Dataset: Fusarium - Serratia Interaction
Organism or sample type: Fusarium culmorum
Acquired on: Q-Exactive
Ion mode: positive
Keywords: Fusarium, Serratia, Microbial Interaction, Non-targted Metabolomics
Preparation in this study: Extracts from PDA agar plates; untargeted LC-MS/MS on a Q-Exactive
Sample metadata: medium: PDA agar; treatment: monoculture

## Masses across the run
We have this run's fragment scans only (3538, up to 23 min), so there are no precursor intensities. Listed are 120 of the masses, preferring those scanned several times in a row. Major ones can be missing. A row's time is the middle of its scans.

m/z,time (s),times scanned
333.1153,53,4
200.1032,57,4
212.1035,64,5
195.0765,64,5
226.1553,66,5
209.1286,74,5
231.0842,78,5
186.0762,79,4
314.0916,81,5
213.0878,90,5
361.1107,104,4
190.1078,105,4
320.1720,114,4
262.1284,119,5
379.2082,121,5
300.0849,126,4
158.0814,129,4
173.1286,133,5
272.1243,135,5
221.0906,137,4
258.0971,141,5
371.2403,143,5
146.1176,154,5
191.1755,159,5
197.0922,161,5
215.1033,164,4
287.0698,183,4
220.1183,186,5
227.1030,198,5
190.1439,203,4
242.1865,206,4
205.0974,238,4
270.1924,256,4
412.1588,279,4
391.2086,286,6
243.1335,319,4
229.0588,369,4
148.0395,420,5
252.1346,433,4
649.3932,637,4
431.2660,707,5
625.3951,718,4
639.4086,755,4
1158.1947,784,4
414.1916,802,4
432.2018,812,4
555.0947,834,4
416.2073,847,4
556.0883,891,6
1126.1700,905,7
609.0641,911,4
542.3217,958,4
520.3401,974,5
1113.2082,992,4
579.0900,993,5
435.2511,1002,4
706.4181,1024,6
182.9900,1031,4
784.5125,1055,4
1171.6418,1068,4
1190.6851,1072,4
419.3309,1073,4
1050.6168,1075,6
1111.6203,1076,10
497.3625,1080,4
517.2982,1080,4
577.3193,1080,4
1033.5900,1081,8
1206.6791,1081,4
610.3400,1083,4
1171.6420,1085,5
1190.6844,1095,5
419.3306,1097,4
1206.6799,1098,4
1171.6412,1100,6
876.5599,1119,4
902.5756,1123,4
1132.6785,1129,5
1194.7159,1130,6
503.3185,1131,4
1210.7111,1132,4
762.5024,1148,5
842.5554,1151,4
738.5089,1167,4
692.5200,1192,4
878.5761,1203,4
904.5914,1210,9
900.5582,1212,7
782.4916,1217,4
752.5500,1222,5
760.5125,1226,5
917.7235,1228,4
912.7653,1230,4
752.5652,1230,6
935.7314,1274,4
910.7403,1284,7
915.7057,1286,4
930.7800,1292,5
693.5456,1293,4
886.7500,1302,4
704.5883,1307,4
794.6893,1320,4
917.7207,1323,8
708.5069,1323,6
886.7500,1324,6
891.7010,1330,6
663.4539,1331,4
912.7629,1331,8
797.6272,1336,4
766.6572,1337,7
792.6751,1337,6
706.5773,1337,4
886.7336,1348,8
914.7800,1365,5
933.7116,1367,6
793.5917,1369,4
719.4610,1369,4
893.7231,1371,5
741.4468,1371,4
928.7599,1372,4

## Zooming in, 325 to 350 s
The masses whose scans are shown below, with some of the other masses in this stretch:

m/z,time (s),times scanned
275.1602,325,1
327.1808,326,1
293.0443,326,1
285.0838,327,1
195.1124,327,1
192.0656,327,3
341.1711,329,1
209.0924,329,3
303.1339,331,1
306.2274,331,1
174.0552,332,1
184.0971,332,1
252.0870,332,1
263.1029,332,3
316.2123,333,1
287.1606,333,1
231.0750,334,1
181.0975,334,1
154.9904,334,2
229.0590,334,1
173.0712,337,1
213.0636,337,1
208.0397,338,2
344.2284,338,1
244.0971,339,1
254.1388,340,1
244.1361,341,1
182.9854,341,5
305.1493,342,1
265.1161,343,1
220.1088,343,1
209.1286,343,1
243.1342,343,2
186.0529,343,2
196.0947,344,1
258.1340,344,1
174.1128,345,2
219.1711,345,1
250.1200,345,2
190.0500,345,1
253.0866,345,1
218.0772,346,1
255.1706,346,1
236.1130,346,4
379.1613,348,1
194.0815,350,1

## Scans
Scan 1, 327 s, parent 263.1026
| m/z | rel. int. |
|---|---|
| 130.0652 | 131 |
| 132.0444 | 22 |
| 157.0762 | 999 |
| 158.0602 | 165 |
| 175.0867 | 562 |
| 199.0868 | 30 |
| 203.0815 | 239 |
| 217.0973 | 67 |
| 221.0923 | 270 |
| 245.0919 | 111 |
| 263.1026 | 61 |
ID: C13H15N2O4+; most likely C13H14N2O4 as [M+H]+. No structure assigned. (p = 0.99).
Candidates for C13H14N2O4 [M+H]+, with the chance of each: CC(=O)N1C(C(=O)O)CC2(O)c3ccccc3NC12 0.40 | 2-acetamido-3-(2-oxo-1,3-dihydroindol-3-yl)propanoic acid, CC(=O)NC(CC1C(=O)Nc2ccccc21)C(=O)O 0.16 | something else 0.44
Peak formulas, by exact mass: 130.0652: C9H8N+ | 157.0762: C10H9N2+ | 158.0602: C10H8NO+ | 175.0867: C10H11N2O+ | 203.0815: C11H11N2O2+ | 217.0973: C12H13N2O2+ | 221.0923: C11H13N2O3+ | 245.0919: C13H13N2O3+ | 263.1026: precursor

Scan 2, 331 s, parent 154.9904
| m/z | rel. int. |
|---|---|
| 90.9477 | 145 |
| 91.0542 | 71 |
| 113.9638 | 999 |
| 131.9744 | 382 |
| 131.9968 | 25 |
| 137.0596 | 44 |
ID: Reads as inorganic or metal-containing ion. (p = 0.80)

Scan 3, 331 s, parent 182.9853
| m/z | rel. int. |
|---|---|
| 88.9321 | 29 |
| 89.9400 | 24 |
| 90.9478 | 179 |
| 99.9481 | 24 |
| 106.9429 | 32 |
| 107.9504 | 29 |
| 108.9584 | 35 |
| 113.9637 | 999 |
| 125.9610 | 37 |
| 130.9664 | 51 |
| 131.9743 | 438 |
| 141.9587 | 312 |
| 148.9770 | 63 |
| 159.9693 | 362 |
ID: Reads as inorganic or metal-containing ion. (p = 0.80)

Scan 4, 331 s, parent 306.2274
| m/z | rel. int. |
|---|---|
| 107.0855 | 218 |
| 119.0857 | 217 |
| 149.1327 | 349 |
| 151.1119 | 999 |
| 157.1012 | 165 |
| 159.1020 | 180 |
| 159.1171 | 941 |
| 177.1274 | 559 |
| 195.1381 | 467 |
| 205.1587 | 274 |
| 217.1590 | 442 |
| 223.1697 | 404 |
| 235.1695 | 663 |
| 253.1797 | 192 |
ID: C15H32NO5+; most likely C15H28O5 as [M+NH4]+. No structure assigned. (p = 0.94).
Peak formulas, by exact mass: 107.0855: C8H11+ | 119.0857: C9H11+ | 149.1327: C11H17+ | 151.1119: C10H15O+ | 157.1012: C12H13+ | 159.1020: C8H15O3+ | 159.1171: C12H15+ | 177.1274: C12H17O+ | 195.1381: C12H19O2+ | 205.1587: C14H21O+ | 217.1590: C15H21O+ | 223.1697: C14H23O2+ | 235.1695: C15H23O2+ | 253.1797: C15H25O3+

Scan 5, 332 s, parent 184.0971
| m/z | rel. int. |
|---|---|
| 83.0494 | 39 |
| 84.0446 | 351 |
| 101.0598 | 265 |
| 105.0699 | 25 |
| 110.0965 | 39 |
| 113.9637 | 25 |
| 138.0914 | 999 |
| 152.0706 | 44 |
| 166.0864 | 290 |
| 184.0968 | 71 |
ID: Ion formula C9H14NO3+; adduct and structure open. (p = 1.00).
Peak formulas, by exact mass: 84.0446: C4H6NO+ | 101.0598: C5H9O2+ | 138.0914: C8H12NO+ | 152.0706: C8H10NO2+ | 166.0864: C9H12NO2+ | 184.0968: precursor

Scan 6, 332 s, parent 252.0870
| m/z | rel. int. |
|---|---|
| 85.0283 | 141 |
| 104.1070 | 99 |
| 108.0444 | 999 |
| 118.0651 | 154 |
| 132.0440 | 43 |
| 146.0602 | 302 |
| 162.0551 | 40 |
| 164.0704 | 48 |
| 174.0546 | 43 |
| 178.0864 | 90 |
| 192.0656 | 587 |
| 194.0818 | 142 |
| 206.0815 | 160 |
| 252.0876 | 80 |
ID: C12H14NO5+; most likely C12H13NO5 as [M+H]+. No structure assigned. (p = 0.81).
Peak formulas, by exact mass: 85.0283: C4H5O2+ | 108.0444: C6H6NO+ | 118.0651: C8H8N+ | 132.0440: C8H6NO+ | 146.0602: C9H8NO+ | 164.0704: C9H10NO2+ | 174.0546: C10H8NO2+ | 178.0864: C10H12NO2+ | 192.0656: C10H10NO3+ | 194.0818: C10H12NO3+ | 206.0815: C11H12NO3+ | 252.0876: precursor

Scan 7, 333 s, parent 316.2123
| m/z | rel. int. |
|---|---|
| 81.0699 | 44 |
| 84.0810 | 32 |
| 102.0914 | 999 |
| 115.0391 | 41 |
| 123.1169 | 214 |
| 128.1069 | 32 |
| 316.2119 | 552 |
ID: C16H30NO5+; most likely C16H29NO5 as [M+H]+. No structure assigned. (p = 0.91).
Candidates for C16H29NO5 [M+H]+, with the chance of each: COC(=O)CCC(=O)OCCN1C(C)(C)CC(O)CC1(C)C 0.11 | CC1(C)CC(OC(=O)CCCC(=O)O)CC(C)(C)N1CCO (in silico) 0.03 | COC(=O)CCC(=O)OC1CC(C)(C)N(CCO)C(C)(C)C1 (in silico) 0.03 | something else 0.83
Peak formulas, by exact mass: 81.0699: C6H9+ | 102.0914: C5H12NO+ | 115.0391: C5H7O3+ | 123.1169: C9H15+ | 316.2119: precursor

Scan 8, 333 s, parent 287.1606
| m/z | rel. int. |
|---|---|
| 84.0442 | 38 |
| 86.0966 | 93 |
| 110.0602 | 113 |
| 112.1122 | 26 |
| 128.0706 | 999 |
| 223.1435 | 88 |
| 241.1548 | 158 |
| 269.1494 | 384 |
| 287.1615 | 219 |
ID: C13H23N2O5+; most likely C13H22N2O5 as [M+H]+. No structure assigned. (p = 0.73).
Peak formulas, by exact mass: 86.0966: C5H12N+ | 110.0602: C6H8NO+ | 128.0706: C6H10NO2+ | 223.1435: C12H19N2O2+ | 241.1548: C12H21N2O3+ | 269.1494: C13H21N2O4+ | 287.1615: precursor

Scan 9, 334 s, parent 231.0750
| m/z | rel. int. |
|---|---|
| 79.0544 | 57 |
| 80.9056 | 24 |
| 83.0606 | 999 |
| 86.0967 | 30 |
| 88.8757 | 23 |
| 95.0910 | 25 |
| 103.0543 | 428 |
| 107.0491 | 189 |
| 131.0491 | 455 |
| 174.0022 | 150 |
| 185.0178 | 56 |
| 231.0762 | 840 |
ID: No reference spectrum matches. No confident formula. Small ions: 103.0543 C8H7+, 83.0606 C4H7N2+, 79.0544 C6H7+.

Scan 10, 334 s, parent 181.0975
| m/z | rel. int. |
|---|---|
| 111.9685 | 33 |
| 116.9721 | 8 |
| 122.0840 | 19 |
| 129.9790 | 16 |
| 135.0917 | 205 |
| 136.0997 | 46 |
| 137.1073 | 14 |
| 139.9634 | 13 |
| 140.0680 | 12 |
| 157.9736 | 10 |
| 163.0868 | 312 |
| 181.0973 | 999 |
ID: Ion formula C9H13N2O2+; adduct and structure open. (p = 1.00).
Peak formulas, by exact mass: 135.0917: C8H11N2+ | 136.0997: C8H12N2+• | 137.1073: C8H13N2+ | 163.0868: C9H11N2O+ | 181.0973: precursor

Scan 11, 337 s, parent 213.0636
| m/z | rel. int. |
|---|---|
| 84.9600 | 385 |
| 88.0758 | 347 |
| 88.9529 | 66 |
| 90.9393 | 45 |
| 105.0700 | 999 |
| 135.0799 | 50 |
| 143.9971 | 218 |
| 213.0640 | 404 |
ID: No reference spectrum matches. No confident formula. Small ions: 105.0700 C8H9+, 88.0758 C4H10NO+.

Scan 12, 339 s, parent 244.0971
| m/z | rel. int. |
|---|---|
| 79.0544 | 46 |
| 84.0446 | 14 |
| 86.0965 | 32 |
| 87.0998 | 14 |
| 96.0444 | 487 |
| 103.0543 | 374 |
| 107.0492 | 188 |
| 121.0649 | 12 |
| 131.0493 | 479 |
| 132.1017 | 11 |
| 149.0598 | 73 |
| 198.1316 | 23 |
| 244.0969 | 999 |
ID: Ion formula C14H14NO3+; adduct and structure open. (p = 0.94).
Peak formulas, by exact mass: 79.0544: C6H7+ | 96.0444: C5H6NO+ | 103.0543: C8H7+ | 107.0492: C7H7O+ | 131.0493: C9H7O+ | 149.0598: C9H9O2+ | 244.0969: precursor

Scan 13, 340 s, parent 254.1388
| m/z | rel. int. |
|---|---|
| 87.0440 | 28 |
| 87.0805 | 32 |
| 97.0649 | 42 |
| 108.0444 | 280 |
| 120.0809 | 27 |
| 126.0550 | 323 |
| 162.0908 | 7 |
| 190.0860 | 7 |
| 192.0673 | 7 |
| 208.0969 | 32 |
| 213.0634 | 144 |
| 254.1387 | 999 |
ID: Ion formula C13H20NO4+; adduct and structure open. (p = 0.99).
Peak formulas, by exact mass: 87.0440: C4H7O2+ | 87.0805: C5H11O+ | 97.0649: C6H9O+ | 108.0444: C6H6NO+ | 120.0809: C8H10N+ | 126.0550: C6H8NO2+ | 208.0969: C11H14NO3+ | 254.1387: precursor

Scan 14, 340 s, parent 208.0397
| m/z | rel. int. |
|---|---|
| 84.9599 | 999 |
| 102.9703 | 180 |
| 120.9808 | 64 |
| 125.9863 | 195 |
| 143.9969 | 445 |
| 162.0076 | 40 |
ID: Reads as calcium adduct ion (CaC7H10N3O2+). (p = 0.80)

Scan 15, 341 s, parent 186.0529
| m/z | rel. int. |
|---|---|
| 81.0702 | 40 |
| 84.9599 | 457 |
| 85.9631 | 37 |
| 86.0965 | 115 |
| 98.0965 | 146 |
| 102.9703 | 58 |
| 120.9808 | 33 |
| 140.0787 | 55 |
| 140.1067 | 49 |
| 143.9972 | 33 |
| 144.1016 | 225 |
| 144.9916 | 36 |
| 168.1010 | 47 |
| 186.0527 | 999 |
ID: Best ion formula, uncertain: C9H9NNaO2+. Another ion of the same compound would help confirm this.

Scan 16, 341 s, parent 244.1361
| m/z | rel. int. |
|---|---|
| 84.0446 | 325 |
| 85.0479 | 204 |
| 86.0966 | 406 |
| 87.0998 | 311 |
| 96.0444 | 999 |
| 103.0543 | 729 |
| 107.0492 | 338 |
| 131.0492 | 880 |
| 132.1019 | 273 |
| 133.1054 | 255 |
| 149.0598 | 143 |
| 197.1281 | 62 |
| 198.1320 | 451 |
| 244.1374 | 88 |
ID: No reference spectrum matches. Candidate ion formulas, none certain: C12H22NO2S+, score 0.88. Top candidate: [M+H]+ of C12H21NO2S. Under C12H22NO2S+: fragment formulas: 198.1320 C11H20NS+, 133.1054 C7H17S+, 132.1019 C6H14NO2+, 131.0492 C9H7O+, 107.0492 C7H7O+, 103.0543 C8H7+, 96.0444 C5H6NO+, 86.0966 C5H12N+, 84.0446 C4H6NO+.

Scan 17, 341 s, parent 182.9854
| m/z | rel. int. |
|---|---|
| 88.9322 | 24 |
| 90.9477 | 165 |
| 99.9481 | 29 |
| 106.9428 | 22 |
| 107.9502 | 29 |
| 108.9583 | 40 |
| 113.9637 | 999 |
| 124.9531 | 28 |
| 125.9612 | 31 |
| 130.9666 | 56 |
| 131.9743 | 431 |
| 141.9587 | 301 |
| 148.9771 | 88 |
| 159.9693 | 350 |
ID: Reads as inorganic or metal-containing ion. (p = 0.80)

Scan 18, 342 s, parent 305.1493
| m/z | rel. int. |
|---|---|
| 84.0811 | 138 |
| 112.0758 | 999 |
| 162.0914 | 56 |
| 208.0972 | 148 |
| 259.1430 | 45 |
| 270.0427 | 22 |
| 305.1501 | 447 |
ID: C16H21N2O4+; most likely C16H20N2O4 as [M+H]+. No structure assigned. (p = 0.95).
Candidates for C16H20N2O4 [M+H]+, with the chance of each: CC(=O)N1CCCC1C(=O)NC(Cc1ccccc1)C(=O)O 0.23 | CC(=O)NC(Cc1ccccc1)C(=O)N1CCCC1C(=O)O 0.04 | something else 0.73
Peak formulas, by exact mass: 84.0811: C5H10N+ | 112.0758: C6H10NO+ | 162.0914: C10H12NO+ | 208.0972: C11H14NO3+ | 259.1430: C15H19N2O2+ | 305.1501: precursor

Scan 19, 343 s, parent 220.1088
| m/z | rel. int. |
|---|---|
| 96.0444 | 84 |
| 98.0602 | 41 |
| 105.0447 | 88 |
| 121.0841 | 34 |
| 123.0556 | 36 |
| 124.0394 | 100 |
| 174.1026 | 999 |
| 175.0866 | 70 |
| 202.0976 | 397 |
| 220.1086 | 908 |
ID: Ion formula C11H14N3O2+; adduct and structure open. (p = 0.92).
Peak formulas, by exact mass: 96.0444: C5H6NO+ | 98.0602: C5H8NO+ | 105.0447: C6H5N2+ | 124.0394: C6H6NO2+ | 174.1026: C10H12N3+ | 175.0866: C10H11N2O+ | 202.0976: C11H12N3O+ | 220.1086: precursor

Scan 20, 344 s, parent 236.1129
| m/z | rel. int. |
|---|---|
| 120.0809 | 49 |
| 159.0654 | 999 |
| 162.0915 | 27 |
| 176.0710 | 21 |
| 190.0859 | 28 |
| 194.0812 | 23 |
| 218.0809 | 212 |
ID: [M+NH4]+ of C9H14O6, probably triacetin, CC(=O)OCC(COC(C)=O)OC(C)=O. (p = 0.86). Class: Glycerolipids.
Candidates for C9H14O6 [M+NH4]+, with the chance of each: triacetin, CC(=O)OCC(COC(C)=O)OC(C)=O 0.86 | something else 0.14
Peak formulas, by exact mass: 159.0654: C7H11O4+

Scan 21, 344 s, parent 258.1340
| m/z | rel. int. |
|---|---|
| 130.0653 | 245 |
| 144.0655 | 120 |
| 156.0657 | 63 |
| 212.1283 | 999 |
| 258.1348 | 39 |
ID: C12H20NO5+; most likely C12H19NO5 as [M+H]+. No structure assigned. (p = 0.98).
Candidates for C12H19NO5 [M+H]+, with the chance of each: COC(=O)C1CC(=O)N(C(CC(C)C)C(=O)O)C1 0.12 | CCC(C)C(C(=O)O)N1CC(C(=O)OC)CC1=O 0.06 | something else 0.82
Peak formulas, by exact mass: 130.0653: C9H8N+ | 144.0655: C6H10NO3+ | 156.0657: C7H10NO3+ | 212.1283: C11H18NO3+ | 258.1348: precursor

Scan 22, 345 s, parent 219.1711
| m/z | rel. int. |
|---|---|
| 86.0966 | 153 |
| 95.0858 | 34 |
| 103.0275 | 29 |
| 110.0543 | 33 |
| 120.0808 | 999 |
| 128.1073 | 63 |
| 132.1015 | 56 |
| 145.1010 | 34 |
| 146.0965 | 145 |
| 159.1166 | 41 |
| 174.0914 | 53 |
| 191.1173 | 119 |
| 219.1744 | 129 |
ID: Best ion formula, uncertain: C10H23N2O3+. (p = 0.60).
Peak formulas, by exact mass: 86.0966: C5H12N+ | 120.0808: C8H10N+ | 128.1073: C7H14NO+ | 132.1015: C6H14NO2+

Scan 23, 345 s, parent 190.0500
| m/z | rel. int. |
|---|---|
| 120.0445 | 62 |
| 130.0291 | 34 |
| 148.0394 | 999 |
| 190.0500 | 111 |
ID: [M+H]+ of C10H7NO3; a weak lead is 1-Acetylisatin, CC(=O)N1C(=O)C(=O)c2ccccc21 or something close to it. (p = 0.66).
Candidates for C10H7NO3 [M+H]+, with the chance of each: 1-Acetylisatin, CC(=O)N1C(=O)C(=O)c2ccccc21 0.39 | (2-oxoindol-3-yl) acetate, CC(=O)OC1=c2ccccc2=NC1=O 0.05 | something else 0.56
Peak formulas, by exact mass: 120.0445: C7H6NO+ | 148.0394: C8H6NO2+ | 190.0500: precursor

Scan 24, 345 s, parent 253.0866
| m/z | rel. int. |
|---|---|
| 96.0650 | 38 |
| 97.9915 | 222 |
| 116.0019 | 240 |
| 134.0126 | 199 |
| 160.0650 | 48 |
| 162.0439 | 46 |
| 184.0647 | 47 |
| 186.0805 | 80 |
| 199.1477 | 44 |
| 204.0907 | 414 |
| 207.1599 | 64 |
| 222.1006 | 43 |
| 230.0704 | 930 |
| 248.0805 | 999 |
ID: Reads as calcium adduct ion (CaC10H17N2O3+). (p = 0.87)

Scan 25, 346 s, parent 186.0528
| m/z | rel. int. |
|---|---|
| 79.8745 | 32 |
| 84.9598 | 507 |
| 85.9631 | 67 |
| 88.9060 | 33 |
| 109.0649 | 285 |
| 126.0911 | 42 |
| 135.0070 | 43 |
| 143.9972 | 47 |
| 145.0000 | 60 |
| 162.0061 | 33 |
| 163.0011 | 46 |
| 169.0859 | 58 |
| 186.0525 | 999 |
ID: Best ion formula, uncertain: C9H9NNaO2+. Another ion of the same compound would help confirm this.

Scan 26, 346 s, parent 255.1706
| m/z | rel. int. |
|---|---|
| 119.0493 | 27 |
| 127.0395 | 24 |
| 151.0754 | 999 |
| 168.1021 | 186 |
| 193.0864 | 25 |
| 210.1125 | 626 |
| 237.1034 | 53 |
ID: C13H23N2O3+; most likely C13H19NO3 as [M+NH4]+. No structure assigned. (p = 0.85).
Candidates for C13H19NO3 [M+NH4]+, with the chance of each: CCCC(=O)NCCc1ccc(O)c(OC)c1 (in silico) 0.15 | COc1cc(CCNC(=O)C(C)C)ccc1O (in silico) 0.06 | something else 0.79
Peak formulas, by exact mass: 151.0754: C9H11O2+ | 168.1021: C9H14NO2+ | 210.1125: C11H16NO3+

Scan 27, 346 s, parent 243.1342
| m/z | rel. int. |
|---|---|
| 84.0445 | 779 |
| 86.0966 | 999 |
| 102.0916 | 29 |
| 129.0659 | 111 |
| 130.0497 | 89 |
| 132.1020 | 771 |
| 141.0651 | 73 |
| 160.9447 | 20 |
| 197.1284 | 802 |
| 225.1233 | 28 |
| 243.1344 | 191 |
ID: C11H19N2O4+; most likely C11H18N2O4 as [M+H]+. No structure assigned. (p = 0.83).
Candidates for C11H18N2O4 [M+H]+, with the chance of each: 3-(5-butan-2-yl-3,6-dioxopiperazin-2-yl)propanoic acid, CCC(C)C1NC(=O)C(CCC(=O)O)NC1=O 0.07 | PyroglutamylIsoleucine, CCC(C)C(NC(=O)C1CCC(=O)N1)C(=O)O 0.06 | Pyroglutamylleucine, CC(C)CC(NC(=O)C1CCC(=O)N1)C(=O)O 0.05 | something else 0.82
Peak formulas, by exact mass: 84.0445: C4H6NO+ | 86.0966: C5H12N+ | 129.0659: C5H9N2O2+ | 130.0497: C5H8NO3+ | 132.1020: C6H14NO2+ | 141.0651: C6H9N2O2+ | 197.1284: C10H17N2O2+ | 243.1344: precursor

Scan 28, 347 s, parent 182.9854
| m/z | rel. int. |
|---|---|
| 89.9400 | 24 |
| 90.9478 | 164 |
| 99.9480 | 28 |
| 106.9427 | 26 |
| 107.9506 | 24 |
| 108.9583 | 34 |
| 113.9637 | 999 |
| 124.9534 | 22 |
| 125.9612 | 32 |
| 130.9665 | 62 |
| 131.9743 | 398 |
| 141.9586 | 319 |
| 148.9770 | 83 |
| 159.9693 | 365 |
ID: Reads as inorganic or metal-containing ion. (p = 0.80)

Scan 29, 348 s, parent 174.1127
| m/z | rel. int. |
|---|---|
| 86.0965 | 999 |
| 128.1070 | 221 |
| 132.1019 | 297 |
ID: [M+H]+ of C8H15NO3; a weak lead is N-acetyl-l-leucine, CC(=O)NC(CC(C)C)C(=O)O or something close to it. (p = 0.63).
Peak formulas, by exact mass: 86.0965: C5H12N+ | 128.1070: C7H14NO+ | 132.1019: C6H14NO2+

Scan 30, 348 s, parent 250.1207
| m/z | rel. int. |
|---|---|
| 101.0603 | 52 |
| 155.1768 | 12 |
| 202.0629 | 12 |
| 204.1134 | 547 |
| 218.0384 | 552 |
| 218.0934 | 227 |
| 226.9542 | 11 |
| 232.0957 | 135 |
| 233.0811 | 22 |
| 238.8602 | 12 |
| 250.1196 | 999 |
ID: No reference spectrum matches. No confident formula. Neutral losses: CH4O to 218.0934. Small ions: 101.0603 C5H9O2+.

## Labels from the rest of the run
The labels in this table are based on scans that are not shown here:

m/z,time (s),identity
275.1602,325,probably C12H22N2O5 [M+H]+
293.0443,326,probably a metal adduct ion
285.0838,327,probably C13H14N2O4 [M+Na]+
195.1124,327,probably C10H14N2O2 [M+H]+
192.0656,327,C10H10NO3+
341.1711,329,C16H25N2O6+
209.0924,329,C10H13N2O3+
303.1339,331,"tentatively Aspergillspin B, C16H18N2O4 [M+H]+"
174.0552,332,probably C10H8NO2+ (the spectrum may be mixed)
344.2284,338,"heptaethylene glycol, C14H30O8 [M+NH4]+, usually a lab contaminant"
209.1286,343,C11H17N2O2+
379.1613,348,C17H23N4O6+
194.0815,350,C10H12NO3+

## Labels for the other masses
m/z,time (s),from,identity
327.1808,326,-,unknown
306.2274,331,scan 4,probably C15H28O5 [M+NH4]+
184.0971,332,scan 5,C9H14NO3+
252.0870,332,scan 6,probably C12H13NO5 [M+H]+
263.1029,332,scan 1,probably C13H14N2O4 [M+H]+
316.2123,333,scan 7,probably C16H29NO5 [M+H]+
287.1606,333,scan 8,probably C13H22N2O5 [M+H]+
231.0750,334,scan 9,unknown
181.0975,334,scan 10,C9H13N2O2+
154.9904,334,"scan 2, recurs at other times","probably an inorganic or metal-containing ion (perhaps background, or a peak's tail)"
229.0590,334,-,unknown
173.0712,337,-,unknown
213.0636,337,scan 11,unknown
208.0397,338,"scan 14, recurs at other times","probably a calcium adduct ion (perhaps background, or a peak's tail)"
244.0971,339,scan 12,C14H14NO3+
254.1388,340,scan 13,C13H20NO4+
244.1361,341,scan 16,unknown
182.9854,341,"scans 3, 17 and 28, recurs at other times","probably an inorganic or metal-containing ion (perhaps background, or a peak's tail)"
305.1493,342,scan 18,probably C16H20N2O4 [M+H]+
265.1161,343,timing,probably [M+Na]+ of the molecule that gives 243.1342 (C11H18N2O4)
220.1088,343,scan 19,C11H14N3O2+
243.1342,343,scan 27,probably C11H18N2O4 [M+H]+
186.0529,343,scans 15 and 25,tentatively C9H9NNaO2+
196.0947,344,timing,probably [M+Na]+ of the molecule that gives 174.1128 (tentatively N-acetyl-l-leucine or an isomer)
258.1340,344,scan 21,probably C12H19NO5 [M+H]+
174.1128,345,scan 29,"tentatively N-acetyl-l-leucine or an isomer, C8H15NO3 [M+H]+"
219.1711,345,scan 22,tentatively C10H23N2O3+
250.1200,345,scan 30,unknown
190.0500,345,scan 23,"tentatively 1-Acetylisatin or an isomer, C10H7NO3 [M+H]+"
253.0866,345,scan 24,probably a calcium adduct ion
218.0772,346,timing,probably [M+2Na-H]+ of the molecule that gives 174.1128 (tentatively N-acetyl-l-leucine or an isomer)
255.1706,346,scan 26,probably C13H19NO3 [M+NH4]+
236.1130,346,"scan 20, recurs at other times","likely triacetin, C9H14O6 [M+NH4]+ (perhaps background, or a peak's tail)"

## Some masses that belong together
- At 343 s, 2 masses probably come from one molecule, C11H18N2O4: 243.1342 [M+H]+ and 265.1161 [M+Na]+.
- At 345 s, 3 masses probably come from one molecule, tentatively N-acetyl-l-leucine or an isomer (C8H15NO3): 174.1128 [M+H]+, 196.0947 [M+Na]+ and 218.0772 [M+2Na-H]+.